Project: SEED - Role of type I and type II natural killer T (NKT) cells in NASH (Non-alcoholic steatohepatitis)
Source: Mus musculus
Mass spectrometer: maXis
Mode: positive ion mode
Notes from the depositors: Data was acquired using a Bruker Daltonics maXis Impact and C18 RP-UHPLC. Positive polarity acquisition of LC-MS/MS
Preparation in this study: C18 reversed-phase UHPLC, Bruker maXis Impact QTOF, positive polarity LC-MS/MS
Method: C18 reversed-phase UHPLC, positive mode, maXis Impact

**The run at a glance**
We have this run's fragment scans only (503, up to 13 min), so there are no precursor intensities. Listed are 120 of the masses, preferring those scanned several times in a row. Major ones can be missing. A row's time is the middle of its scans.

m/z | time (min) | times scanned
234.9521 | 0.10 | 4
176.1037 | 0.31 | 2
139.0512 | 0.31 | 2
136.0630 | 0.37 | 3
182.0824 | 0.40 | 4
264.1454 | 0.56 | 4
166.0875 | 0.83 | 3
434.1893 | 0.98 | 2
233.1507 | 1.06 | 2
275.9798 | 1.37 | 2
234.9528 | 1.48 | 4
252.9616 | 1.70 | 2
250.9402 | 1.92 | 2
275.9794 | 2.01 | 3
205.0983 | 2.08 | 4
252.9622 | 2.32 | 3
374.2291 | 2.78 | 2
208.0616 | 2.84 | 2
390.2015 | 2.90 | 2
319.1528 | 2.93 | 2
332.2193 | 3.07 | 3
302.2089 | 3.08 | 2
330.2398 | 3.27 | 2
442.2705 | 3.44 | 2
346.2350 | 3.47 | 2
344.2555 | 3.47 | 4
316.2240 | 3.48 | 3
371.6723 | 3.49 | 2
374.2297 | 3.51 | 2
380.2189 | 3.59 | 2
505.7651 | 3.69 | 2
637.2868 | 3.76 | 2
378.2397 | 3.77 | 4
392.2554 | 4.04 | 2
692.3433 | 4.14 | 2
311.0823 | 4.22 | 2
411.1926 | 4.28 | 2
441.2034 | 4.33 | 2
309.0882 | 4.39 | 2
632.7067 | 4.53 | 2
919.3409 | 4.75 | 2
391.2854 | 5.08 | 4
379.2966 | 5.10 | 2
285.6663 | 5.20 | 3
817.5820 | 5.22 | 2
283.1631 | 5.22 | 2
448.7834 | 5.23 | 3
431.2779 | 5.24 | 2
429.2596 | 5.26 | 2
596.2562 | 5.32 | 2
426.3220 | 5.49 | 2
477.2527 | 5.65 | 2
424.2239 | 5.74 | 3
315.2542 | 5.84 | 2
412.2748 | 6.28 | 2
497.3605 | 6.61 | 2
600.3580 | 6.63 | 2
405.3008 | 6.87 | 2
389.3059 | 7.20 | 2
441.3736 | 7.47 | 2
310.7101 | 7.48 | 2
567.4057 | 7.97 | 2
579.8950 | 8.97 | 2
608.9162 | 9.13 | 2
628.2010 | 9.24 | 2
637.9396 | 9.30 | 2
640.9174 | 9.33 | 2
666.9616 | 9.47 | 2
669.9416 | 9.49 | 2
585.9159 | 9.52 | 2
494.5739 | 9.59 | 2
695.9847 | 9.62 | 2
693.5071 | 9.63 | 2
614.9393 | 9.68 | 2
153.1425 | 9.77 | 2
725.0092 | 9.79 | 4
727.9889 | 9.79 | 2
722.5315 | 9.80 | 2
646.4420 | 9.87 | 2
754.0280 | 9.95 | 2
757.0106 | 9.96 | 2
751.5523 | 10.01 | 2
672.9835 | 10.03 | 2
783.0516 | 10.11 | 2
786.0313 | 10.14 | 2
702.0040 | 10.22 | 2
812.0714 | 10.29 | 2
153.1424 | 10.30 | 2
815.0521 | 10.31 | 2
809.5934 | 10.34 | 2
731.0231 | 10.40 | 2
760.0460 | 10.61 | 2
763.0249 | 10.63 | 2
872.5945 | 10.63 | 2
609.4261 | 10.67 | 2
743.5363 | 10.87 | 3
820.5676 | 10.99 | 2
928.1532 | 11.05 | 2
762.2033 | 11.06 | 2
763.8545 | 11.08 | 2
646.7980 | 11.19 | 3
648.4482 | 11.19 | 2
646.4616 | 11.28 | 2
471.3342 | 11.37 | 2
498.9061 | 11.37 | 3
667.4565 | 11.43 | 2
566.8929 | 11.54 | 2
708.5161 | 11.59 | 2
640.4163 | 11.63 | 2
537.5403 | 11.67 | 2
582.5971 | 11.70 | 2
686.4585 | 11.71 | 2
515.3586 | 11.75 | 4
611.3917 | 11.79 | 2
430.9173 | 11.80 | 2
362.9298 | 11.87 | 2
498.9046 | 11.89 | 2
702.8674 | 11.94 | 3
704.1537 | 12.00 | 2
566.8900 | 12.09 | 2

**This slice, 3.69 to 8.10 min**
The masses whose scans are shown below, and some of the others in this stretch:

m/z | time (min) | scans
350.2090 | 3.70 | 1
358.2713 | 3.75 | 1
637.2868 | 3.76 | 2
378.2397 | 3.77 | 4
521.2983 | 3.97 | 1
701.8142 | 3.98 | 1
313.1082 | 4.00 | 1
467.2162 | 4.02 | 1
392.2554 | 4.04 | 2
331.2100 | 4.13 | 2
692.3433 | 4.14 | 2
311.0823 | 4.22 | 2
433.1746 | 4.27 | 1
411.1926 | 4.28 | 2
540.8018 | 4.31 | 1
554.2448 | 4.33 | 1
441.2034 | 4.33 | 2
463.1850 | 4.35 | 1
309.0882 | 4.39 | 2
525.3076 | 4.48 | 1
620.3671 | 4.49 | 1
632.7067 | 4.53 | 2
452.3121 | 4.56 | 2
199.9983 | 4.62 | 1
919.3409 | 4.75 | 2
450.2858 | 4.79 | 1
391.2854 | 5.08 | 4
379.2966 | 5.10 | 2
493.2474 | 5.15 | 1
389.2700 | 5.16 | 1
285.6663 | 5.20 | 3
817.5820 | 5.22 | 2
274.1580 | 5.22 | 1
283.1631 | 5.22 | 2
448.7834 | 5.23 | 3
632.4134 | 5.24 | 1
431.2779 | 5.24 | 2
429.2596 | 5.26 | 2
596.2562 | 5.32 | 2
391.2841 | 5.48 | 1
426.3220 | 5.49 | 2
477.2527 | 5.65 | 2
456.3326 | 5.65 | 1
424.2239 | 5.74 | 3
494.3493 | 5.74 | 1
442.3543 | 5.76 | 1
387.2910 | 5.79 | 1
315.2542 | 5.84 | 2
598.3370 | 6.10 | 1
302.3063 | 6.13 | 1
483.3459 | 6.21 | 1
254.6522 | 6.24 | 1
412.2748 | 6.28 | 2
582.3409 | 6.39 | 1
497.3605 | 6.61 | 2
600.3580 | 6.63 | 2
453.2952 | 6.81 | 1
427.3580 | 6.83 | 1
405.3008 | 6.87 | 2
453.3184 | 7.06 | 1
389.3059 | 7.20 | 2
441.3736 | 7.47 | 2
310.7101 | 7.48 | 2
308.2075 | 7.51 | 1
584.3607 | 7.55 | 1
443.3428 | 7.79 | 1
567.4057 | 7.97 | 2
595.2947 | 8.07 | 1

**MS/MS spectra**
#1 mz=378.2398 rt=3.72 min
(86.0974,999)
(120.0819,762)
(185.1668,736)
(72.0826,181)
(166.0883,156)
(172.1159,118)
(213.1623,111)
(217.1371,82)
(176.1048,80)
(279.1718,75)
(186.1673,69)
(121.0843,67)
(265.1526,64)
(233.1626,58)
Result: Likely formula C20H31N3O4 ([M+H]+, ion C20H32N3O4+). Confidence 0.98. Likely class: Polypeptides.
Annotated peaks: 72.0826 C4H10N+ | 86.0974 C5H12N+ | 120.0819 C8H10N+ | 166.0883 C9H12NO2+ | 176.1048 C6H14N3O3+ | 185.1668 C10H21N2O+ | 213.1623 C11H21N2O2+ | 217.1371 C13H17N2O+ | 279.1718 C15H23N2O3+
Chance of each structure for C20H31N3O4 [M+H]+: Val-Leu-Phe, CC(C)CC(NC(=O)C(N)C(C)C)C(=O)NC(Cc1ccccc1)C(=O)O: 19% | Val-Ile-Phe, CCC(C)C(NC(=O)C(N)C(C)C)C(=O)NC(Cc1ccccc1)C(=O)O: 8% | not listed: 73%

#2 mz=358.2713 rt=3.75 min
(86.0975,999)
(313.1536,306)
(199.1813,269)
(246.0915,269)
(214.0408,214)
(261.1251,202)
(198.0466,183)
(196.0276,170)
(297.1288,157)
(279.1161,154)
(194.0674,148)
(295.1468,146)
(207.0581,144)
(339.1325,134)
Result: Likely formula C18H35N3O4 ([M+H]+, ion C18H36N3O4+). Much of the strong signal is not assigned to this ion.

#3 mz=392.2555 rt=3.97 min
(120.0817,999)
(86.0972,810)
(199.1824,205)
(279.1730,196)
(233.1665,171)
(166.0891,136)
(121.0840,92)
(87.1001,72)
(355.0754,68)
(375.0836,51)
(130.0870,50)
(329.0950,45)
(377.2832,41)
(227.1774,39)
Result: Likely formula C21H33N3O4 ([M+H]+, ion C21H34N3O4+). Confidence 0.99. Likely class: Polypeptides.
Annotated peaks: 86.0972 C5H12N+ | 120.0817 C8H10N+ | 130.0870 C6H12NO2+ | 166.0891 C9H12NO2+ | 199.1824 C11H23N2O+ | 233.1665 C14H21N2O+ | 279.1730 C15H23N2O3+
Chance of each structure for C21H33N3O4 [M+H]+: Leu-Leu-Phe, CC(C)CC(N)C(=O)NC(CC(C)C)C(=O)NC(Cc1ccccc1)C(=O)O: 23% | Ile-Leu-Phe, CCC(C)C(N)C(=O)NC(CC(C)C)C(=O)NC(Cc1ccccc1)C(=O)O: 4% | Leu-Ile-Phe, CCC(C)C(NC(=O)C(N)CC(C)C)C(=O)NC(Cc1ccccc1)C(=O)O: 3% | not listed: 70%

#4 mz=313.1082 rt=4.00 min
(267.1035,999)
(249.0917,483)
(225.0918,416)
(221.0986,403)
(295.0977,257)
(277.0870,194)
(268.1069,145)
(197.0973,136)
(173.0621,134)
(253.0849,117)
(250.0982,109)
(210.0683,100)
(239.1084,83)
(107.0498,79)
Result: Likely formula C18H16O5 ([M+H]+, ion C18H17O5+). Confidence 0.88.
Annotated peaks: 107.0498 C7H7O+ | 173.0621 C11H9O2+ | 197.0973 C14H13O+ | 221.0986 C16H13O+ | 225.0918 C15H13O2+ | 239.1084 C16H15O2+ | 249.0917 C17H13O2+ | 267.1035 C17H15O3+ | 277.0870 C18H13O3+ | 295.0977 C18H15O4+

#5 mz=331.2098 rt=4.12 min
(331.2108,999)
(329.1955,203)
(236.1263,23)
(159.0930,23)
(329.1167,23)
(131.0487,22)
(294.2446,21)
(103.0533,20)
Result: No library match. Tentative formulas, best first: C17H31O6+ 0.09.

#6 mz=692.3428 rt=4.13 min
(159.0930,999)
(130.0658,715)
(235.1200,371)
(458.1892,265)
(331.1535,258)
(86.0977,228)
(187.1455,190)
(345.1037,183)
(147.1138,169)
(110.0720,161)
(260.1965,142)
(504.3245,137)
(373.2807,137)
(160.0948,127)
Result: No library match. Formula: undetermined. Small ions: 86.0977 C5H12N+.

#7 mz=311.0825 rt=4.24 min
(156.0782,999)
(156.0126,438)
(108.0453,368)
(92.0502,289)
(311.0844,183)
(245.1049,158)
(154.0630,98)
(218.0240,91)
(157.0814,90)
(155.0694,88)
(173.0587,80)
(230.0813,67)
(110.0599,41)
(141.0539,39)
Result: [M+H]+ of C12H14N4O4S, probably Sulfadimethoxine, COc1cc(NS(=O)(=O)c2ccc(N)cc2)nc(OC)n1. Confidence 0.79. Likely class: Benzene and substituted derivatives.
Annotated peaks: 92.0502 C6H6N+ (piece *c1ccc(N)cc1) | 108.0453 C6H6NO+ | 110.0599 C6H8NO+ | 154.0630 C6H8N3O2+ (piece *Nc1cc(OC)nc(OC)n1) | 156.0126 C6H6NO2S+ (piece *S(=O)(=O)c1ccc(N)cc1) | 156.0782 C6H10N3O2+ (piece *Nc1cc(OC)nc(OC)n1) | 218.0240 C6H8N3O4S+ (piece *S(=O)(=O)Nc1cc(OC)nc(OC)n1) | 245.1049 C12H13N4O2+ | 311.0844 precursor
Chance of each structure for C12H14N4O4S [M+H]+: Sulfadimethoxine, COc1cc(NS(=O)(=O)c2ccc(N)cc2)nc(OC)n1: 79% | sulphamoprine, COc1cc(OC)nc(NS(=O)(=O)c2ccc(N)cc2)n1: 9% | Sulfadoxine, COc1ncnc(NS(=O)(=O)c2ccc(N)cc2)c1OC: 5% | not listed: 7%

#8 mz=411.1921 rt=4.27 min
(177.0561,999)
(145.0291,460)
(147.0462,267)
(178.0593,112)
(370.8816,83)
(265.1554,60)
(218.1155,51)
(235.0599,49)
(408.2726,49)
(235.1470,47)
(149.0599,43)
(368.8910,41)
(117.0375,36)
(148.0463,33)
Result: [M+H]+ of C23H26N2O5, probably COc1cc(C=CC(=O)NCCCCNC(=O)C=Cc2ccc(O)cc2)ccc1O. Confidence 0.71. Likely class: Cinnamic acids and derivatives.
Annotated peaks: 145.0291 C9H5O2+ | 147.0462 C9H7O2+ coumaroyl acylium | 149.0599 C9H9O2+ | 177.0561 C10H9O3+ feruloyl acylium | 235.0599 C12H11O5+ | 235.1470 C13H19N2O2+ (piece *NCCCCNC(=O)C=Cc1ccc(O)cc1) | 265.1554 C14H21N2O3+
Chance of each structure for C23H26N2O5 [M+H]+: COc1cc(C=CC(=O)NCCCCNC(=O)C=Cc2ccc(O)cc2)ccc1O: 71% | Coumaroyl feruloylputrescine, COc1cc(C=CC(=O)N(CCCCN)C(=O)C=Cc2ccc(O)cc2)ccc1O: 4% | not listed: 25%

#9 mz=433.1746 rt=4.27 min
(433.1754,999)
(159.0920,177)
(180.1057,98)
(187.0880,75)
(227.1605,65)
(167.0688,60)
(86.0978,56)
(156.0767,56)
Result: Appears at about the same time as scan 8, and together they fit one molecule, C23H26N2O5, as [M+H]+ there and [M+Na]+ here. [M+Na]+ of C23H26N2O5; best candidate, uncertain: COc1cc(C=CC(=O)NCCCCNC(=O)C=Cc2ccc(O)cc2)ccc1O. Confidence 0.69. Likely class: Cinnamic acids and derivatives. This ion alone may not settle the call.
Annotated peaks: 86.0978 C5H12N+ | 187.0880 C11H11N2O+ | 433.1754 precursor

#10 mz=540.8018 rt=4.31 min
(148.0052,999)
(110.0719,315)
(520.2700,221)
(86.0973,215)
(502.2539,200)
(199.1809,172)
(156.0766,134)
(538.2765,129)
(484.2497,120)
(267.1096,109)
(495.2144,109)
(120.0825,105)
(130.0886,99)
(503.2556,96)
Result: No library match. Formula: undetermined. Small ions: 130.0886 C6H12NO2+, 86.0973 C5H12N+.

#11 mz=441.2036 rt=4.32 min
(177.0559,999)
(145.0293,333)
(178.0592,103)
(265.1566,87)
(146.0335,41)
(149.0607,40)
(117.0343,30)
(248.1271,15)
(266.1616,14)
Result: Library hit: Diferuloyl putrescine; C24H28N2O6; [M+H]+; c1cc(O)c(OC)cc1C=CC(=O)NCCCCNC(=O)C=Cc1ccc(O)c(OC)c1. Belongs to Benzenoids / Phenols.
Annotated peaks: 117.0343 C8H5O+ | 145.0293 C9H5O2+ | 149.0607 C9H9O2+ (piece *C=Cc1ccc(O)c(OC)c1) | 177.0559 C10H9O3+ feruloyl acylium | 265.1566 C14H21N2O3+ (piece *NCCCCNC(=O)C=Cc1ccc(O)c(OC)c1)

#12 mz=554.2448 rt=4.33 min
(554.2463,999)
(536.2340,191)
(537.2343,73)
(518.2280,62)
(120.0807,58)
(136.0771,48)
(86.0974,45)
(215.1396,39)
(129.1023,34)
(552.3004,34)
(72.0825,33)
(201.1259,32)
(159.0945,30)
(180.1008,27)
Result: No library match. Formula: undetermined. Neutral losses: H2O to 536.2340, 2 H2O to 518.2280. Small ions: 86.0974 C5H12N+, 72.0825 C4H10N+.

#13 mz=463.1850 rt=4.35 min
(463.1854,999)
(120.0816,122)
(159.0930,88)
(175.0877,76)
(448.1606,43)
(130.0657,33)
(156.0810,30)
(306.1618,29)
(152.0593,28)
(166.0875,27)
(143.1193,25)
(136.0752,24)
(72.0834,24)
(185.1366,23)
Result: Elutes with scan 11, and together they fit one molecule, C24H28N2O6, as [M+H]+ there and [M+Na]+ here. [M+Na]+ of C24H28N2O6, probably Diferuloyl putrescine, COc1cc(C=CC(=O)NCCCCNC(=O)C=Cc2ccc(O)c(OC)c2)ccc1O. Confidence 0.88. Likely class: Cinnamic acids and derivatives. This ion alone may not settle the call.
Annotated peaks: 120.0816 C8H10N+ | 130.0657 C9H8N+ | 143.1193 C7H15N2O+ | 159.0930 C10H11N2+ | 166.0875 C9H12NO2+ | 175.0877 C10H11N2O+ | 463.1854 precursor

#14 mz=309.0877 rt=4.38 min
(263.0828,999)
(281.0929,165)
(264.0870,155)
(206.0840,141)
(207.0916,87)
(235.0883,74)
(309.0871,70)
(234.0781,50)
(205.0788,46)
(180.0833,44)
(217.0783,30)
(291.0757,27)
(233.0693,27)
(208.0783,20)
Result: [M+H]+ of C17H12N2O4, probably Flazin, O=C(O)c1cc2c([nH]c3ccccc32)c(-c2ccc(CO)o2)n1. Confidence 0.81. Likely class: Harmala alkaloids.
Annotated peaks: 180.0833 C13H10N+ | 205.0788 C14H9N2+ | 207.0916 C14H11N2+ | 235.0883 C15H11N2O+ | 263.0828 C16H11N2O2+ | 281.0929 C16H13N2O3+ | 309.0871 precursor
Chance of each structure for C17H12N2O4 [M+H]+: Flazin, O=C(O)c1cc2c([nH]c3ccccc32)c(-c2ccc(CO)o2)n1: 81% | not listed: 19%

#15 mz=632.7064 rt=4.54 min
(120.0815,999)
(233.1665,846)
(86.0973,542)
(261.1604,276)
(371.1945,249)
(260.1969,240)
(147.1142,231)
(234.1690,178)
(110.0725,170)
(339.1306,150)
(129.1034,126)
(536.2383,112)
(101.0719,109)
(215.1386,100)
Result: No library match. Formula: undetermined. Small ions: 101.0719 C4H9N2O+, 86.0973 C5H12N+.

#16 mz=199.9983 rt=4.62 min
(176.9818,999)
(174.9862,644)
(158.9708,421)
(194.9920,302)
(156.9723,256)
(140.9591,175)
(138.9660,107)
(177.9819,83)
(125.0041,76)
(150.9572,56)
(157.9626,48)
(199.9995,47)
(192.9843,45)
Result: Reads as inorganic or metal-containing ion. Confidence 0.80.

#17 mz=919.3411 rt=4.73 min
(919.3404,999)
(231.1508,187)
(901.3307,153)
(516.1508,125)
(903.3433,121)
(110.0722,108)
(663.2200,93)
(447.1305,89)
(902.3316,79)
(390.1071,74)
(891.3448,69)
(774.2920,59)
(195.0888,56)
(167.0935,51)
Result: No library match. Formula: undetermined. Neutral losses: H2O to 901.3307, CO to 891.3448.

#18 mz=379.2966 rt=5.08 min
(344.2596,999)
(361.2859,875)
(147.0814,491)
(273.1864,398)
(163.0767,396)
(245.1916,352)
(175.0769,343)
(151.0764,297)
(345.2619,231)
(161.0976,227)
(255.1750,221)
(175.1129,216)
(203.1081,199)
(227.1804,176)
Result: Likely formula C22H38N2O3 ([M+H]+, ion C22H39N2O3+). Confidence 0.77.
Annotated peaks: 147.0814 C10H11O+ | 151.0764 C9H11O2+ | 161.0976 C11H13O+ | 163.0767 C10H11O2+ | 175.0769 C11H11O2+ | 175.1129 C12H15O+ | 203.1081 C13H15O2+ | 245.1916 C17H25O+ | 344.2596 C22H34NO2+ | 361.2859 C22H37N2O2+

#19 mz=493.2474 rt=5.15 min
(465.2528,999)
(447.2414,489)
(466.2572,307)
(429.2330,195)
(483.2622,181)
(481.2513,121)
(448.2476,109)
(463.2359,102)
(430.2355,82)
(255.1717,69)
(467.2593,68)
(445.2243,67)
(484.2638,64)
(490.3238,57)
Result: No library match. Formula: undetermined. Neutral losses: CO to 465.2528, CH2O to 463.2359, CH2O2 to 447.2414, CH2O2 + H2O to 429.2330.

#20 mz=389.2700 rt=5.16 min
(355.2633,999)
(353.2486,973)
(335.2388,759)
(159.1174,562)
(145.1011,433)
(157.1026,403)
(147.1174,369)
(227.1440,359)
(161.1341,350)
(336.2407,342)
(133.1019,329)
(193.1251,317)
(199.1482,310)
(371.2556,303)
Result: Composition C24H37O4+; not identified further. Confidence 1.00. Likely class: Steroids and steroid derivatives.
Annotated peaks: 133.1019 C10H13+ | 145.1011 C11H13+ | 147.1174 C11H15+ | 157.1026 C12H13+ | 159.1174 C12H15+ | 161.1341 C12H17+ | 193.1251 C12H17O2+ | 199.1482 C15H19+ | 227.1440 C16H19O+ | 335.2388 C24H31O+ | 353.2486 C24H33O2+

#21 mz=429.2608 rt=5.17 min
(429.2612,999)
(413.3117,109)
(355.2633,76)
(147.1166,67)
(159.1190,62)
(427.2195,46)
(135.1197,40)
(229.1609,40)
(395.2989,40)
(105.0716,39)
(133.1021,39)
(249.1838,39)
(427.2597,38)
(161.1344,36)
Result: Likely formula C24H38O5 ([M+Na]+, ion C24H38NaO5+). Confidence 0.84. Likely class: Steroids and steroid derivatives. This scan alone may not settle the call.
Annotated peaks: 105.0716 C8H9+ | 133.1021 C10H13+ | 159.1190 C12H15+ | 161.1344 C12H17+ | 229.1609 C16H21O+ | 249.1838 C14H26NaO2+ | 355.2633 C22H36NaO2+

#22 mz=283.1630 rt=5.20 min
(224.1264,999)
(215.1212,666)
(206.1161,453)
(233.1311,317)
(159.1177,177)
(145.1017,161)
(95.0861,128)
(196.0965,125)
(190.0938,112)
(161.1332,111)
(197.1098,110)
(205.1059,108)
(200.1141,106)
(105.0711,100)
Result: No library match. Formula: undetermined.

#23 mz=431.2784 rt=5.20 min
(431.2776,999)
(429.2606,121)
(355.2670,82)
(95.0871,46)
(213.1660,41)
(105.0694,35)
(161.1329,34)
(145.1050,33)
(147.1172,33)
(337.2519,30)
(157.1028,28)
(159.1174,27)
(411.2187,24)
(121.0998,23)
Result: Composition C24H40NaO5+; not identified further. Confidence 0.97. Likely class: Steroids and steroid derivatives.
Annotated peaks: 95.0871 C7H11+ | 147.1172 C11H15+ | 157.1028 C12H13+ | 159.1174 C12H15+ | 161.1329 C12H17+ | 213.1660 C16H21+ | 355.2670 C24H35O2+ | 431.2776 precursor

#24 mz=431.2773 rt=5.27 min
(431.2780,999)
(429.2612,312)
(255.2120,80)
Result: Composition C24H40NaO5+; not identified further. This scan alone may not settle the call.

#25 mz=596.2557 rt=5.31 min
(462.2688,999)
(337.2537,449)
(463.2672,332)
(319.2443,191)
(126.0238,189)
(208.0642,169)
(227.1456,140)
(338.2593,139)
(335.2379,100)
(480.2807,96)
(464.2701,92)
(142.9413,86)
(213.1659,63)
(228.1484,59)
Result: Tentatively 3-Sulfocholyltaurine, CC(CCC(=O)NCCS(=O)(=O)O)C1CCC2C3C(O)CC4CC(OS(=O)(=O)O)CCC4(C)C3CC(O)C12C or a related isomer (C26H45NO10S2, [M+H]+). Confidence 0.52. Likely class: Steroids and steroid derivatives.
Annotated peaks: 126.0238 C2H8NO3S+ | 208.0642 C7H14NO4S+ | 213.1659 C16H21+ | 227.1456 C16H19O+ | 335.2379 C24H31O+ | 337.2537 C24H33O+
Chance of each structure for C26H45NO10S2 [M+H]+: 3-Sulfocholyltaurine, CC(CCC(=O)NCCS(=O)(=O)O)C1CCC2C3C(O)CC4CC(OS(=O)(=O)O)CCC4(C)C3CC(O)C12C: 40% | CC(CCC(=O)NCCS(=O)(=O)O)C1CCC2C3C(OS(=O)(=O)O)CC4CC(O)CCC4(C)C3CC(O)C12C: 13% | CC(CCC(=O)NCCS(=O)(=O)O)C1CCC2C3C(OS(=O)(=O)O)C(O)C4CC(O)CCC4(C)C3CCC12C: 6% | not listed: 41%

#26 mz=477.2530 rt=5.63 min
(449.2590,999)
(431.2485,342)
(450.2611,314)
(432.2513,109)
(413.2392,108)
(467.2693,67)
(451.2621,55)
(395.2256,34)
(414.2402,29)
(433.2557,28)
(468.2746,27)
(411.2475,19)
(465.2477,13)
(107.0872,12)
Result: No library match. Formula: undetermined. Neutral losses: CO to 449.2590, CH2O2 to 431.2485, CH2O2 + H2O to 413.2392.

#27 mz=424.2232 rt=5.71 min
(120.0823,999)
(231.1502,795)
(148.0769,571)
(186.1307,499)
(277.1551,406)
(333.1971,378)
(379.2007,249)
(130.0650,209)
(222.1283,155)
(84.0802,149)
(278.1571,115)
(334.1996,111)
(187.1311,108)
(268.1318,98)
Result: Likely formula C24H29N3O4 ([M+H]+, ion C24H30N3O4+). Confidence 0.77. Likely class: Carboxylic acids and derivatives.
Annotated peaks: 84.0802 C5H10N+ | 120.0823 C8H10N+ | 130.0650 C9H8N+ | 148.0769 C9H10NO+ | 186.1307 C13H16N+ | 222.1283 C16H16N+ | 231.1502 C14H19N2O+ | 268.1318 C12H18N3O4+ | 277.1551 C15H21N2O3+ | 333.1971 C22H25N2O+ | 379.2007 C23H27N2O3+

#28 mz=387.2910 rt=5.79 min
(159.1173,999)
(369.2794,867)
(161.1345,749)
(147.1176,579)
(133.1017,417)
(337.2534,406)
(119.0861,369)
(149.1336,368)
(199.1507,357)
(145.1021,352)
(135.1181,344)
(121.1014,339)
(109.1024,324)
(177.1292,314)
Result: [M+H-2H2O]+ of C25H42O5; probably COC(=O)CCC(C)C1CCC2C3C(O)C(O)C4CC(O)CCC4(C)C3CCC12C or a near isomer. Confidence 0.83. Likely class: Steroids and steroid derivatives.
Annotated peaks: 109.1024 C8H13+ | 119.0861 C9H11+ | 121.1014 C9H13+ | 133.1017 C10H13+ | 135.1181 C10H15+ | 145.1021 C11H13+ | 147.1176 C11H15+ | 149.1336 C11H17+ | 159.1173 C12H15+ | 161.1345 C12H17+ | 177.1292 C12H17O+ | 199.1507 C15H19+ | 337.2534 C24H33O+ | 369.2794 C25H37O2+
Chance of each structure: COC(=O)CCC(C)C1CCC2C3C(O)C(O)C4CC(O)CCC4(C)C3CCC12C as [M+H-2H2O]+: 23% | COC(=O)CCC(C)C1CCC2C3C(O)CC4(O)CC(O)CCC4(C)C3CCC12C as [M+H-2H2O]+: 8% | COC(=O)CCC(C)C1CCC2C3CC(=O)C4CC(O)CCC4(C)C3CCC12C as [M+H-H2O]+: 4% | not listed: 65%

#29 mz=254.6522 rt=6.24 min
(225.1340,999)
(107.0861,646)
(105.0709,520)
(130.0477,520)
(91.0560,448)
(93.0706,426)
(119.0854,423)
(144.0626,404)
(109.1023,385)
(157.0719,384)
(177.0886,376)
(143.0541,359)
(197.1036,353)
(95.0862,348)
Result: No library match. Formula: undetermined.

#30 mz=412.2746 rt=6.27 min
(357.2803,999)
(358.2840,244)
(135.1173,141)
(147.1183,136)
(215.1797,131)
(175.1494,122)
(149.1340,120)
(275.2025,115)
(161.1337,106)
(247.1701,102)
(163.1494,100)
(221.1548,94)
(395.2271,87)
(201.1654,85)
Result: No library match. Formula: undetermined. Small ions: 149.1340 C11H17+, 147.1183 C11H15+.

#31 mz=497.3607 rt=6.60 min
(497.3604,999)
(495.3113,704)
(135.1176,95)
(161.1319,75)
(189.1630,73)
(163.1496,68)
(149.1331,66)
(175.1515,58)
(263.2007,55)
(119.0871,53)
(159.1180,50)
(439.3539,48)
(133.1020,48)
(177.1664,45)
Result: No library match. Formula: undetermined. Small ions: 163.1496 C12H19+, 119.0871 C9H11+.

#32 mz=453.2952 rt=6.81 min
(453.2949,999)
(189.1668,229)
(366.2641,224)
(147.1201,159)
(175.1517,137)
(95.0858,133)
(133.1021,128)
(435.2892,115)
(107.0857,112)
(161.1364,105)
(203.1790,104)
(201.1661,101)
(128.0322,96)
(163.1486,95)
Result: Tentatively N-3-hydroxy-13-methyl-hexadecanoyl glycyl-serine, CC(C)CCCCCCCCCCCC(O)CC(=O)NCC(=O)NC(CO)C(=O)O or a related isomer (C22H42N2O6, [M+Na]+). Confidence 0.58. Likely class: Carboxylic acids and derivatives. This ion alone may not settle the call.
Annotated peaks: 95.0858 C7H11+ | 107.0857 C8H11+ | 128.0322 C3H7NNaO3+ | 133.1021 C10H13+ | 163.1486 C12H19+ | 189.1668 C14H21+ | 201.1661 C15H21+ | 435.2892 C22H40N2NaO5+ | 453.2949 precursor

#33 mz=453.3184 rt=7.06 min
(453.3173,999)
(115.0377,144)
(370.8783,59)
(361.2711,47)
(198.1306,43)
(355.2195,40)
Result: Likely formula C24H46O6 ([M+Na]+, ion C24H46NaO6+). This scan alone may not settle the call. Confidence 0.88.
Annotated peaks: 115.0377 C3H8NaO3+ | 361.2711 C21H38NaO3+ | 453.3173 precursor

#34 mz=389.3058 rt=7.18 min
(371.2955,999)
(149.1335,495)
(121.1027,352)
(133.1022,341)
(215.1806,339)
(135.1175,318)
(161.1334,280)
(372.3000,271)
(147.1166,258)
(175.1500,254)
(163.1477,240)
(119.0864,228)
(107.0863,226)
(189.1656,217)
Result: Composition C25H41O3+; not identified further. Confidence 0.98. Likely class: Steroids and steroid derivatives. This scan alone may not settle the call.
Annotated peaks: 107.0863 C8H11+ | 119.0864 C9H11+ | 121.1027 C9H13+ | 133.1022 C10H13+ | 135.1175 C10H15+ | 147.1166 C11H15+ | 149.1335 C11H17+ | 161.1334 C12H17+ | 163.1477 C12H19+ | 175.1500 C13H19+ | 189.1656 C14H21+ | 215.1806 C16H23+ | 371.2955 C25H39O2+
Chance of each structure for C25H42O4 [M+H-H2O]+: Methyl Deoxycholate, COC(=O)CCC(C)C1CCC2C3CCC4CC(O)CCC4(C)C3CC(O)C12C: 20% | COC1CCC2(C)C(CCC3C2CC(O)C2(C)C(C(C)CCC(=O)O)CCC32)C1: 3% | not listed: 77%

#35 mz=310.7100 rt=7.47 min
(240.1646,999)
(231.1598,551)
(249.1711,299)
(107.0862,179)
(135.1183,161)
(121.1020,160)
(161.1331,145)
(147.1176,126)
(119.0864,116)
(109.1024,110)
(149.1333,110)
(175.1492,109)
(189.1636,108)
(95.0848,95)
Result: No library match. Formula: undetermined. Small ions: 109.1024 C8H13+.

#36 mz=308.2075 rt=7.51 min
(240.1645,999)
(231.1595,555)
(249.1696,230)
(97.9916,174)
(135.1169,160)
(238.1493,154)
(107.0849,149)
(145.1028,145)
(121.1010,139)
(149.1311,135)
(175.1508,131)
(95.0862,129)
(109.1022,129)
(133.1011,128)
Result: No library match. Formula: undetermined. Small ions: 145.1028 C11H13+, 109.1022 C8H13+.

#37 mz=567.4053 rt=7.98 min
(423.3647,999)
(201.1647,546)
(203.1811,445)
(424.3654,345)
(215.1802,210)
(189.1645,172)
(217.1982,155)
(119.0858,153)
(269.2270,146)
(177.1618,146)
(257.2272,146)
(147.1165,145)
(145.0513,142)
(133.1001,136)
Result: Ion formula probably C36H55O5+. Confidence 0.84. Likely class: Prenol lipids.
Annotated peaks: 119.0858 C9H11+ | 145.0513 C6H9O4+ | 147.1165 C11H15+ | 189.1645 C14H21+ | 201.1647 C15H21+ | 203.1811 C15H23+ | 215.1802 C16H23+ | 217.1982 C16H25+ | 257.2272 C19H29+ | 269.2270 C20H29+ | 423.3647 C30H47O+

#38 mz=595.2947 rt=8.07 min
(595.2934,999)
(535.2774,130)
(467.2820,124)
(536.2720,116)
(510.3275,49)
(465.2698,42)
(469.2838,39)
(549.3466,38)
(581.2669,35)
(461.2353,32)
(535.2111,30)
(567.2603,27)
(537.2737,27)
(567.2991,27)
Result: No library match. Formula: undetermined. Neutral losses: CO to 567.2991, C2H4O2 to 535.2774.

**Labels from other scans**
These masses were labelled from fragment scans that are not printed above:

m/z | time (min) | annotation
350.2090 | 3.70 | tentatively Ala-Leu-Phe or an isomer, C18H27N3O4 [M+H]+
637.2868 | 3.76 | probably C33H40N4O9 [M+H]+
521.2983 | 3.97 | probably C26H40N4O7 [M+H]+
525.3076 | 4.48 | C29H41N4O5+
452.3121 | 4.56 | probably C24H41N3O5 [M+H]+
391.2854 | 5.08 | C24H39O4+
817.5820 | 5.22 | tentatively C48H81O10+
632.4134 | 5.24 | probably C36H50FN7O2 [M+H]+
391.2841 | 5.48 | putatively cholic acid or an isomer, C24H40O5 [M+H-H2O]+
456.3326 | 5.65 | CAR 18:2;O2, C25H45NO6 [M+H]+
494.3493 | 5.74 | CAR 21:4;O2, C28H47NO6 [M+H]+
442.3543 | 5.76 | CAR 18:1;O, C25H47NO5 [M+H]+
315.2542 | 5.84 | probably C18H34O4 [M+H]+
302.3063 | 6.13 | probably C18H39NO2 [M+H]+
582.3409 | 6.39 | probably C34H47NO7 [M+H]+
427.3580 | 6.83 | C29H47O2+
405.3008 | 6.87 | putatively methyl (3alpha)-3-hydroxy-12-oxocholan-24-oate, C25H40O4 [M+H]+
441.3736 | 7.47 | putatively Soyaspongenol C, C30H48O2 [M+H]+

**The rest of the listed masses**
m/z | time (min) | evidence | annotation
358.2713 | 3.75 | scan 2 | probably C18H35N3O4 [M+H]+ (the spectrum may be mixed)
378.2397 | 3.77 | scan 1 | probably C20H31N3O4 [M+H]+
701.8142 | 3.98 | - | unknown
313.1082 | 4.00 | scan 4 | probably C18H16O5 [M+H]+
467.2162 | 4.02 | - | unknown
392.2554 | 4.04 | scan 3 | probably C21H33N3O4 [M+H]+
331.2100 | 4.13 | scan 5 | unknown
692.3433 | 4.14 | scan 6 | unknown
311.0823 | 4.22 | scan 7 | likely Sulfadimethoxine, C12H14N4O4S [M+H]+, often an added standard
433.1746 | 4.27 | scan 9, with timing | probably [M+Na]+ of the molecule that gives 411.1926 (C23H26N2O5)
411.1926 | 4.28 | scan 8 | likely COc1cc(C=CC(=O)NCCCCNC(=O)C=Cc2ccc(O)cc2)ccc1O, C23H26N2O5 [M+H]+
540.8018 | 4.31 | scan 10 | unknown
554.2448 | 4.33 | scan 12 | unknown
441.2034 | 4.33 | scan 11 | putatively Diferuloyl putrescine, C24H28N2O6 [M+H]+
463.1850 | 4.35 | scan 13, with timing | probably [M+Na]+ of the molecule that gives 441.2034 (putatively Diferuloyl putrescine)
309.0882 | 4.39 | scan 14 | likely Flazin, C17H12N2O4 [M+H]+
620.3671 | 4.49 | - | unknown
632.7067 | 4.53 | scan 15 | unknown
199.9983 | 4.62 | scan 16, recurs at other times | probably an inorganic or metal-containing ion (perhaps background, or a peak's tail)
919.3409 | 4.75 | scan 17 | unknown
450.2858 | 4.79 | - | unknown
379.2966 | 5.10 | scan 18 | probably C22H38N2O3 [M+H]+
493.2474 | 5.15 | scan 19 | unknown
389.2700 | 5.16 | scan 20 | C24H37O4+
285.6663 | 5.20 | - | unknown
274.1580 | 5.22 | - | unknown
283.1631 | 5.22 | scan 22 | unknown
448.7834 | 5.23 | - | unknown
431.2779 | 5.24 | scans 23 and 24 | C24H40NaO5+
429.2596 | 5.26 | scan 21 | probably C24H38O5 [M+Na]+
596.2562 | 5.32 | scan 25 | tentatively 3-Sulfocholyltaurine or an isomer, C26H45NO10S2 [M+H]+
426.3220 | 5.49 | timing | probably [M+NH4]+ of the molecule that gives 391.2841 (putatively cholic acid or an isomer)
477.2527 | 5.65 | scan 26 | unknown
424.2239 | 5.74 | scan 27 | probably C24H29N3O4 [M+H]+
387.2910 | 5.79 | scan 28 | likely COC(=O)CCC(C)C1CCC2C3C(O)C(O)C4CC(O)CCC4(C)C3CCC12C or an isomer, C25H42O5 [M+H-2H2O]+
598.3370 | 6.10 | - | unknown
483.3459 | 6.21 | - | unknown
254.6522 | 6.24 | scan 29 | unknown
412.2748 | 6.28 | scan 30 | unknown
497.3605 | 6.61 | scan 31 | unknown
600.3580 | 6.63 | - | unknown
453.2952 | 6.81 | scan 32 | tentatively N-3-hydroxy-13-methyl-hexadecanoyl glycyl-serine or an isomer, C22H42N2O6 [M+Na]+
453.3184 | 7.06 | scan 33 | probably C24H46O6 [M+Na]+
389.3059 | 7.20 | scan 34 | probably C25H41O3+
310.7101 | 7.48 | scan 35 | unknown
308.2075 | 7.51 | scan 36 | unknown
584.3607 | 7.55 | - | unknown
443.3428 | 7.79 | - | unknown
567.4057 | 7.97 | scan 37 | tentatively C36H55O5+
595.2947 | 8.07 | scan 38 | unknown

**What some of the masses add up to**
- At 4.28 min, 2 masses probably come from one molecule, likely COc1cc(C=CC(=O)NCCCCNC(=O)C=Cc2ccc(O)cc2)ccc1O (C23H26N2O5): 411.1926 [M+H]+ and 433.1746 [M+Na]+.
- At 4.33 min, 2 masses probably come from one molecule, putatively Diferuloyl putrescine (C24H28N2O6): 441.2034 [M+H]+ and 463.1850 [M+Na]+.
- At 5.48 min, 2 masses probably come from one molecule, putatively cholic acid or an isomer (C24H40O5): 391.2841 [M+H-H2O]+ and 426.3220 [M+NH4]+.